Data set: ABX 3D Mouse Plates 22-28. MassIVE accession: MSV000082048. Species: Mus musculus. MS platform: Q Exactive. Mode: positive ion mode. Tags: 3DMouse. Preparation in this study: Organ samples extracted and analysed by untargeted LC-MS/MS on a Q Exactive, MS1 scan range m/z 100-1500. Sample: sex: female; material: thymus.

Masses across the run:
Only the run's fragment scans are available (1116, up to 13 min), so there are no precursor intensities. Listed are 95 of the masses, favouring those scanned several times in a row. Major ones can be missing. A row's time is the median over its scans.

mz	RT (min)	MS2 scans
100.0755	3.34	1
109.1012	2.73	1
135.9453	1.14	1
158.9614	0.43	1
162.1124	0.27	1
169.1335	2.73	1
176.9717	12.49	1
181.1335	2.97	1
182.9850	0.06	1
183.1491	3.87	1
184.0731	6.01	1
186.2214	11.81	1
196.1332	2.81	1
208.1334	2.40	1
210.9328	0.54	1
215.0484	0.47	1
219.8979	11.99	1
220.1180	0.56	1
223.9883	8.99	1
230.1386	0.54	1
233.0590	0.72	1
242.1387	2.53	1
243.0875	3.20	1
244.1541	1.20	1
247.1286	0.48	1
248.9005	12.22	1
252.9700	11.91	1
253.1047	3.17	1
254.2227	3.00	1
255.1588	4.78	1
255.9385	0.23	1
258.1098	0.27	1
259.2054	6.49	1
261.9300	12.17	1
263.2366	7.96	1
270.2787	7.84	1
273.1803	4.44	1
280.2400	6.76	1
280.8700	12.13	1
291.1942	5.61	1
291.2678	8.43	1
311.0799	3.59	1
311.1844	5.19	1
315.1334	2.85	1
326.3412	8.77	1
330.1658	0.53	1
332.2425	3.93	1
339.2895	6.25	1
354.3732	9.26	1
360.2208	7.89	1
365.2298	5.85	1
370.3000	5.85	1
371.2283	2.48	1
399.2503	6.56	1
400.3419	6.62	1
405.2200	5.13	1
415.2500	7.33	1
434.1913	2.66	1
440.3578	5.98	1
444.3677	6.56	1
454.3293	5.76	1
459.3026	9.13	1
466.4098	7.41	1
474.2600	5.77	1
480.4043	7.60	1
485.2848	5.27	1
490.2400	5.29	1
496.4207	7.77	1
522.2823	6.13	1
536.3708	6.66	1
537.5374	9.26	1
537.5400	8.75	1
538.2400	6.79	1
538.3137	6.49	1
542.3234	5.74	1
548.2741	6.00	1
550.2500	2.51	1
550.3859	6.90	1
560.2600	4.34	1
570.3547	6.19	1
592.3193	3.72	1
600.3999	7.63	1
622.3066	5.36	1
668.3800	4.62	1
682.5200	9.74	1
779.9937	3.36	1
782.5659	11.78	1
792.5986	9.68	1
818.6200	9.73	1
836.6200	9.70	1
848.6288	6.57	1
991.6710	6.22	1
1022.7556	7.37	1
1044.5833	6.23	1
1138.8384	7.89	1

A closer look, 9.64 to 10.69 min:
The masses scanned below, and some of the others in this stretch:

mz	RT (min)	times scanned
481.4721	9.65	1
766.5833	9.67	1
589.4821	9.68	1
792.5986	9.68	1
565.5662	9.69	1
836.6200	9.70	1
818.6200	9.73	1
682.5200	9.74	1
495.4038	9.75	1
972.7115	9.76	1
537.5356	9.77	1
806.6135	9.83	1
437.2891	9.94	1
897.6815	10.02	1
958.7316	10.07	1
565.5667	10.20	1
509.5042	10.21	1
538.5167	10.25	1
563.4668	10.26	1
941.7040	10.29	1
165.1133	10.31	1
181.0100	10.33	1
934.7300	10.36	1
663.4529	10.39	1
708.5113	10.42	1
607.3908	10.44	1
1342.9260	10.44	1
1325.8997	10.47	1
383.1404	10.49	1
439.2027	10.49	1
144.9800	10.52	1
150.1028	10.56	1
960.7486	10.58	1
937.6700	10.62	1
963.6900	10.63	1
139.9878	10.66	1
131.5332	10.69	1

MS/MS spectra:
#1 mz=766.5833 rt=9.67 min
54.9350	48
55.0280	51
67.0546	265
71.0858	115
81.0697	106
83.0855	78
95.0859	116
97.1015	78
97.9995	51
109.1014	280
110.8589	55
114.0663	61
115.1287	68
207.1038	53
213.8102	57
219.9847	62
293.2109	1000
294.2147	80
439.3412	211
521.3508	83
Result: Fragments with one fitting formula: 114.0663 C4H8N3O+, 109.1014 C8H13+, 97.1015 C7H13+, 95.0859 C7H11+, 83.0855 C6H11+, 81.0697 C6H9+, 71.0858 C5H11+, 67.0546 C5H7+. No confident formula. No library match.

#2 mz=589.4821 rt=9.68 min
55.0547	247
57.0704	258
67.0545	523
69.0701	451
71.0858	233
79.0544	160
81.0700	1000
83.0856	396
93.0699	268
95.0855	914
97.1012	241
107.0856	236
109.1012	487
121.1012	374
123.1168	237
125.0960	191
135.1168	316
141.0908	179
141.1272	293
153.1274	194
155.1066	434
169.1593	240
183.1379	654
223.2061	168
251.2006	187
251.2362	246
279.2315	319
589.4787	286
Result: The ion is best explained as C37H65O5+.
Peaks:
- 55.0547: C4H7+
- 57.0704: C4H9+
- 67.0545: C5H7+
- 69.0701: C5H9+
- 71.0858: C5H11+
- 79.0544: C6H7+
- 81.0700: C6H9+
- 83.0856: C6H11+
- 93.0699: C7H9+
- 95.0855: C7H11+
- 97.1012: C7H13+
- 107.0856: C8H11+
- 109.1012: C8H13+
- 121.1012: C9H13+
- 123.1168: C9H15+
- 125.0960: C8H13O+
- 135.1168: C10H15+
- 141.0908: C8H13O2+
- 141.1272: C9H17O+
- 153.1274: C10H17O+
- 155.1066: C9H15O2+
- 169.1593: C11H21O+
- 183.1379: C11H19O2+
- 223.2061: C15H27O+
- 251.2006: C16H27O2+
- 251.2362: C17H31O+
- 279.2315: C18H31O2+
- 589.4787: C37H65O5+ (precursor)

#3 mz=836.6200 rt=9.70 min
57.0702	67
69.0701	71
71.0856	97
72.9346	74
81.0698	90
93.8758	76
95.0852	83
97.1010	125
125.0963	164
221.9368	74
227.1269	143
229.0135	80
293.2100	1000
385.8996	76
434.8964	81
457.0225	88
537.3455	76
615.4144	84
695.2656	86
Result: Fragments with one fitting formula: 125.0963 C8H13O+, 97.1010 C7H13+, 95.0852 C7H11+, 81.0698 C6H9+, 71.0856 C5H11+, 69.0701 C5H9+, 57.0702 C4H9+. No confident formula. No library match.

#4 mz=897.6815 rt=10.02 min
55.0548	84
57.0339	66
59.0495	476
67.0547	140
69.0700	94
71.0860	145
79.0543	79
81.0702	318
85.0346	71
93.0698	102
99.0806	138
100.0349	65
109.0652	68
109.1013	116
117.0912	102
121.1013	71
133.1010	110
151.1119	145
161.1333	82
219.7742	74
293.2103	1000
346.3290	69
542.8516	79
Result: Fragments with one fitting formula: 151.1119 C10H15O+, 133.1010 C10H13+, 121.1013 C9H13+, 117.0912 C6H13O2+, 109.1013 C8H13+, 109.0652 C7H9O+, 99.0806 C6H11O+, 93.0698 C7H9+, 81.0702 C6H9+, 79.0543 C6H7+, 71.0860 C5H11+, 69.0700 C5H9+, 67.0547 C5H7+, 59.0495 C3H7O+, 57.0339 C3H5O+, 55.0548 C4H7+. No confident formula. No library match.

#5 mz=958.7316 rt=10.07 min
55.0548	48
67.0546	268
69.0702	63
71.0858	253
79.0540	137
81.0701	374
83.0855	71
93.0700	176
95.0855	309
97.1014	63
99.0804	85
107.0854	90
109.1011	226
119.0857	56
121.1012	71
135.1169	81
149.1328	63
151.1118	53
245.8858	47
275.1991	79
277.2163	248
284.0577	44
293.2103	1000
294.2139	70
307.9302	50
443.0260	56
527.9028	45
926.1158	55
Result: Fragments with one fitting formula: 151.1118 C10H15O+, 149.1328 C11H17+, 135.1169 C10H15+, 121.1012 C9H13+, 119.0857 C9H11+, 109.1011 C8H13+, 107.0854 C8H11+, 99.0804 C6H11O+, 97.1014 C7H13+, 95.0855 C7H11+, 93.0700 C7H9+, 83.0855 C6H11+, 81.0701 C6H9+, 79.0540 C6H7+, 71.0858 C5H11+, 69.0702 C5H9+, 67.0546 C5H7+. No confident formula. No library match.

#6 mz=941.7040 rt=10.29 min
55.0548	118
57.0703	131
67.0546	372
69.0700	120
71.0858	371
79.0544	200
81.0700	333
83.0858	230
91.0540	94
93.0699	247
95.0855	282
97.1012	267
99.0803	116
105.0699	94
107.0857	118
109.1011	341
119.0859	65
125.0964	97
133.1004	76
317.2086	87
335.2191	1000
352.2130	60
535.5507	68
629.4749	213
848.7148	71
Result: Tentative composition C55H98NaO10+.
Peaks:
- 55.0548: C4H7+
- 57.0703: C4H9+
- 67.0546: C5H7+
- 69.0700: C5H9+
- 71.0858: C5H11+
- 79.0544: C6H7+
- 81.0700: C6H9+
- 83.0858: C6H11+
- 91.0540: C7H7+
- 93.0699: C7H9+
- 95.0855: C7H11+
- 97.1012: C7H13+
- 99.0803: C6H11O+
- 105.0699: C8H9+
- 107.0857: C8H11+
- 109.1011: C8H13+
- 119.0859: C9H11+
- 125.0964: C8H13O+
- 133.1004: C10H13+
- 317.2086: C18H30NaO3+
- 335.2191: C18H32NaO4+
- 629.4749: C37H66NaO6+

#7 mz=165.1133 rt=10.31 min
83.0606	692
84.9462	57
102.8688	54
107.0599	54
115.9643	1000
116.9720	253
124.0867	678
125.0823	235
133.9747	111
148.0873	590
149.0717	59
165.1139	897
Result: Tentative composition C8H13N4+. (p = 0.88).
Peaks:
- 83.0606: C4H7N2+ (loss of C4H6N2)
- 107.0599: C6H7N2+ (loss of C2H6N2)
- 124.0867: C6H10N3+ (loss of C2H3N)
- 125.0823: C5H9N4+ (loss of C3H4)
- 148.0873: C8H10N3+ (loss of NH3)
- 165.1139: C8H13N4+ (precursor)

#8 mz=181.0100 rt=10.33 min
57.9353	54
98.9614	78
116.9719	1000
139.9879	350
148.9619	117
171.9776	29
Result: Likely inorganic or metal-containing ion. (p = 0.80)

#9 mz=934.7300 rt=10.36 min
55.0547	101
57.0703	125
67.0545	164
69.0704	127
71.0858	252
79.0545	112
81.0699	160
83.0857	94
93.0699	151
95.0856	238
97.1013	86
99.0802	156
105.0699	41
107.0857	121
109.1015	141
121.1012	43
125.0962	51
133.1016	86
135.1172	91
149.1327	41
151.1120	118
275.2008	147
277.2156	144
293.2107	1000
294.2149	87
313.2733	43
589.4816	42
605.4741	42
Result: Fragments with one fitting formula: 151.1120 C10H15O+, 135.1172 C10H15+, 133.1016 C10H13+, 125.0962 C8H13O+, 109.1015 C8H13+, 107.0857 C8H11+, 99.0802 C6H11O+, 97.1013 C7H13+, 95.0856 C7H11+, 93.0699 C7H9+, 83.0857 C6H11+, 81.0699 C6H9+, 79.0545 C6H7+, 71.0858 C5H11+, 69.0704 C5H9+, 67.0545 C5H7+, 57.0703 C4H9+, 55.0547 C4H7+. No confident formula. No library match.

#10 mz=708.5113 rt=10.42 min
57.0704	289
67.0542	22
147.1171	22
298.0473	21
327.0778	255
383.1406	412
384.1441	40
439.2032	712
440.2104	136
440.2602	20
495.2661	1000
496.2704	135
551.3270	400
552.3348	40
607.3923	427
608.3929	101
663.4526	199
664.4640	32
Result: Neutral losses: C2H7N to 663.4526. Fragments with one fitting formula: 57.0704 C4H9+. Tentative formulas, best first: C44H71NO4P+, score 0.09. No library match.

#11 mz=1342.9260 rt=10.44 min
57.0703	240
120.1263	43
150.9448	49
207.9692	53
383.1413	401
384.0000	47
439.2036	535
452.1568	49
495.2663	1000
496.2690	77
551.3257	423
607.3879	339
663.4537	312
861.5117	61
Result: [2M+NH4]+ of C42H63O4P, probably Tris(2,4-di-tert-butylphenyl)phosphate, CC(C)(C)c1ccc(OP(=O)(Oc2ccc(C(C)(C)C)cc2C(C)(C)C)Oc2ccc(C(C)(C)C)cc2C(C)(C)C)c(C(C)(C)C)c1. (p = 0.77). Likely class: Organic phosphoric acids and derivatives. This ion alone may not settle the call.
Peaks:
- 57.0703: C4H9+ (piece *C(C)(C)C)
- 383.1413: C22H24O4P+
- 439.2036: C26H32O4P+

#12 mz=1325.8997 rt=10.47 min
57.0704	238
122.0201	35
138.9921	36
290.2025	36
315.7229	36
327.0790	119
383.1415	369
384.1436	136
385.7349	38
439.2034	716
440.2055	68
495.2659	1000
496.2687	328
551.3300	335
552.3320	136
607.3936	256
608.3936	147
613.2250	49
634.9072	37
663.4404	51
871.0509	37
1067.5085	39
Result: Comes out with scan 11, and together they fit one molecule, C42H63O4P, as [2M+NH4]+ there and [2M+H]+ here. [2M+H]+ of C42H63O4P, probably Tris(2,4-di-tert-butylphenyl)phosphate, CC(C)(C)c1ccc(OP(=O)(Oc2ccc(C(C)(C)C)cc2C(C)(C)C)Oc2ccc(C(C)(C)C)cc2C(C)(C)C)c(C(C)(C)C)c1. (p = 0.77). Likely class: Organic phosphoric acids and derivatives. This ion alone may not settle the call.
Peaks:
- 57.0704: C4H9+ (piece *C(C)(C)C)
- 327.0790: C18H16O4P+
- 439.2034: C26H32O4P+
- 495.2659: C30H40O4P+

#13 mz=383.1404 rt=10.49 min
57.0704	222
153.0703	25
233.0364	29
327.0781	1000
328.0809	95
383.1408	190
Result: [M+H]+ of C22H23O4P; a weak lead is (2-tert-butylphenyl) diphenyl phosphate, CC(C)(C)c1ccccc1OP(=O)(Oc1ccccc1)Oc1ccccc1 or something close to it. (p = 0.51).
Possible structures for C22H23O4P [M+H]+ (probability):
- (2-tert-butylphenyl) diphenyl phosphate, CC(C)(C)c1ccccc1OP(=O)(Oc1ccccc1)Oc1ccccc1, p=0.31
- (4-tert-butylphenyl) diphenyl phosphate, CC(C)(C)c1ccc(OP(=O)(Oc2ccccc2)Oc2ccccc2)cc1, p=0.22
- other, p=0.47
Peaks:
- 57.0704: C4H9+
- 327.0781: C18H16O4P+ (loss of C4H8)
- 383.1408: C22H24O4P+ (precursor)

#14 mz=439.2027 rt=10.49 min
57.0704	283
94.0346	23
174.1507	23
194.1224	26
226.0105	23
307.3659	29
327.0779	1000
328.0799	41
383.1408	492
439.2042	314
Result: Likely formula C26H31O4P ([M+H]+, ion C26H32O4P+). (p = 0.98).
Possible structures for C26H31O4P [M+H]+ (probability):
- bis(4-tert-butylphenyl) phenyl phosphate, CC(C)(C)c1ccc(OP(=O)(Oc2ccccc2)Oc2ccc(C(C)(C)C)cc2)cc1, p=0.16
- bis(2-tert-butylphenyl) phenyl phosphate, CC(C)(C)c1ccccc1OP(=O)(Oc1ccccc1)Oc1ccccc1C(C)(C)C, p=0.15
- (2,4-ditert-butylphenyl) diphenyl phosphate, CC(C)(C)c1ccc(OP(=O)(Oc2ccccc2)Oc2ccccc2)c(C(C)(C)C)c1, p=0.05
- bis(3-tert-butylphenyl) phenyl phosphate, CC(C)(C)c1cccc(OP(=O)(Oc2ccccc2)Oc2cccc(C(C)(C)C)c2)c1, p=0.03
- other, p=0.61
Peaks:
- 57.0704: C4H9+
- 327.0779: C18H16O4P+
- 383.1408: C22H24O4P+ (loss of C4H8)
- 439.2042: C26H32O4P+ (precursor)

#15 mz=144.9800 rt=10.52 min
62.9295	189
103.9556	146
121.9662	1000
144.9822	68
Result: Likely inorganic or metal-containing ion. This scan alone may not settle the call. (p = 0.78)

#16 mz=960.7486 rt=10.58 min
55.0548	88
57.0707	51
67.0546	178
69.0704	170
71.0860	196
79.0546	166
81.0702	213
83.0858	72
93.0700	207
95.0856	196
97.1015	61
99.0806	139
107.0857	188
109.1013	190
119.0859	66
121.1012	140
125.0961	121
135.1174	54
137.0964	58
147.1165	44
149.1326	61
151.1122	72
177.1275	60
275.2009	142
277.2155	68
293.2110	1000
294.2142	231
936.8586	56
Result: Fragments with one fitting formula: 151.1122 C10H15O+, 149.1326 C11H17+, 137.0964 C9H13O+, 135.1174 C10H15+, 125.0961 C8H13O+, 121.1012 C9H13+, 119.0859 C9H11+, 109.1013 C8H13+, 107.0857 C8H11+, 99.0806 C6H11O+, 97.1015 C7H13+, 95.0856 C7H11+, 93.0700 C7H9+, 83.0858 C6H11+, 81.0702 C6H9+, 79.0546 C6H7+, 71.0860 C5H11+, 69.0704 C5H9+, 67.0546 C5H7+, 55.0548 C4H7+. No confident formula. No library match.

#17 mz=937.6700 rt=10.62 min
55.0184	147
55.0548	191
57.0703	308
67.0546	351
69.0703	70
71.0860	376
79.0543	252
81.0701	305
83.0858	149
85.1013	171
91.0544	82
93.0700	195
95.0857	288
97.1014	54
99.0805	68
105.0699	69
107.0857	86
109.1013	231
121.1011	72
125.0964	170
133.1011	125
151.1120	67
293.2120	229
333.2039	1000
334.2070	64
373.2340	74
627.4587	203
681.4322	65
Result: Fragments with one fitting formula: 151.1120 C10H15O+, 133.1011 C10H13+, 125.0964 C8H13O+, 121.1011 C9H13+, 109.1013 C8H13+, 107.0857 C8H11+, 105.0699 C8H9+, 99.0805 C6H11O+, 97.1014 C7H13+, 95.0857 C7H11+, 93.0700 C7H9+, 91.0544 C7H7+, 85.1013 C6H13+, 83.0858 C6H11+, 81.0701 C6H9+, 79.0543 C6H7+, 71.0860 C5H11+, 69.0703 C5H9+, 67.0546 C5H7+, 57.0703 C4H9+, 55.0548 C4H7+, 55.0184 C3H3O+. No confident formula. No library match.

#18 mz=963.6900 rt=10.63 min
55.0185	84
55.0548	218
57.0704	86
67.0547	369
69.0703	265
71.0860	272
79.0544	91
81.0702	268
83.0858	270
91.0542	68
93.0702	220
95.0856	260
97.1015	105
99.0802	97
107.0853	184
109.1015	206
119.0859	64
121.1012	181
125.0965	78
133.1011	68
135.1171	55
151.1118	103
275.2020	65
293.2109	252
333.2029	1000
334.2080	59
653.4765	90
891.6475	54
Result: Fragments with one fitting formula: 151.1118 C10H15O+, 135.1171 C10H15+, 133.1011 C10H13+, 125.0965 C8H13O+, 121.1012 C9H13+, 119.0859 C9H11+, 109.1015 C8H13+, 107.0853 C8H11+, 99.0802 C6H11O+, 97.1015 C7H13+, 95.0856 C7H11+, 93.0702 C7H9+, 91.0542 C7H7+, 83.0858 C6H11+, 81.0702 C6H9+, 79.0544 C6H7+, 71.0860 C5H11+, 69.0703 C5H9+, 67.0547 C5H7+, 57.0704 C4H9+, 55.0548 C4H7+, 55.0185 C3H3O+. No confident formula. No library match.

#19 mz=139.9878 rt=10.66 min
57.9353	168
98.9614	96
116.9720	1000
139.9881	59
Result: Likely inorganic or metal-containing ion. (p = 0.80)

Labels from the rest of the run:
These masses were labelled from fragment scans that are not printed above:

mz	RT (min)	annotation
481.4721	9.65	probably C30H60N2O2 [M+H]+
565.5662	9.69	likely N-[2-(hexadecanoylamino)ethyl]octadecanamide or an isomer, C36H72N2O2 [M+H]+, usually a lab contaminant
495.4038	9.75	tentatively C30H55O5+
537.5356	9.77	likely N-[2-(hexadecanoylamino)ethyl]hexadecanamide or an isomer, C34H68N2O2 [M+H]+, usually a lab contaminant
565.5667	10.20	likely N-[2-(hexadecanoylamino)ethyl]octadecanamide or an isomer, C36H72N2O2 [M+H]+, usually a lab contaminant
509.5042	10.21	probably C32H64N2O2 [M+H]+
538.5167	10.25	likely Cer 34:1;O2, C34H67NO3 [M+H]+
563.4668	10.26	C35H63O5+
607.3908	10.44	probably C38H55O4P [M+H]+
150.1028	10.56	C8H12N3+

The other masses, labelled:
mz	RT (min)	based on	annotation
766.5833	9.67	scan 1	no label
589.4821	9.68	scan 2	C37H65O5+
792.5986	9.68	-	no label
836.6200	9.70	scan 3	no label
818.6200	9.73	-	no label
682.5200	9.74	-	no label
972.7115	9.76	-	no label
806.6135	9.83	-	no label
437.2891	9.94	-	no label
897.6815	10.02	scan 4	no label
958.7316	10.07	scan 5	no label
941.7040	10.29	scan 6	tentatively C55H98NaO10+
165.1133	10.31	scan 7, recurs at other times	tentatively C8H13N4+ (perhaps background, or a peak's tail)
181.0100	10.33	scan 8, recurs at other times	probably an inorganic or metal-containing ion (perhaps background, or a peak's tail)
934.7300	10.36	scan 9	no label
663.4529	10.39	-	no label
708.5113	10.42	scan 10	no label
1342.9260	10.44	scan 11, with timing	probably [2M+NH4]+ of the molecule that gives 1325.8997 (likely Tris(2,4-di-tert-butylphenyl)phosphate), usually a lab contaminant
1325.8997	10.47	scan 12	likely Tris(2,4-di-tert-butylphenyl)phosphate, C42H63O4P [2M+H]+, usually a lab contaminant
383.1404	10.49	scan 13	tentatively (2-tert-butylphenyl) diphenyl phosphate or an isomer, C22H23O4P [M+H]+, usually a lab contaminant
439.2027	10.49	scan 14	probably C26H31O4P [M+H]+
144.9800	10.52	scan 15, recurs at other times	probably an inorganic or metal-containing ion (perhaps background, or a peak's tail)
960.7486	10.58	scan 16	no label
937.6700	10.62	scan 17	no label
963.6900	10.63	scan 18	no label
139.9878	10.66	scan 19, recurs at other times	probably an inorganic or metal-containing ion (perhaps background, or a peak's tail)
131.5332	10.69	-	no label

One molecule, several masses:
- At 10.47 min, 2 masses probably come from one molecule, likely Tris(2,4-di-tert-butylphenyl)phosphate (C42H63O4P), usually a lab contaminant: 1325.8997 [2M+H]+ and 1342.9260 [2M+NH4]+.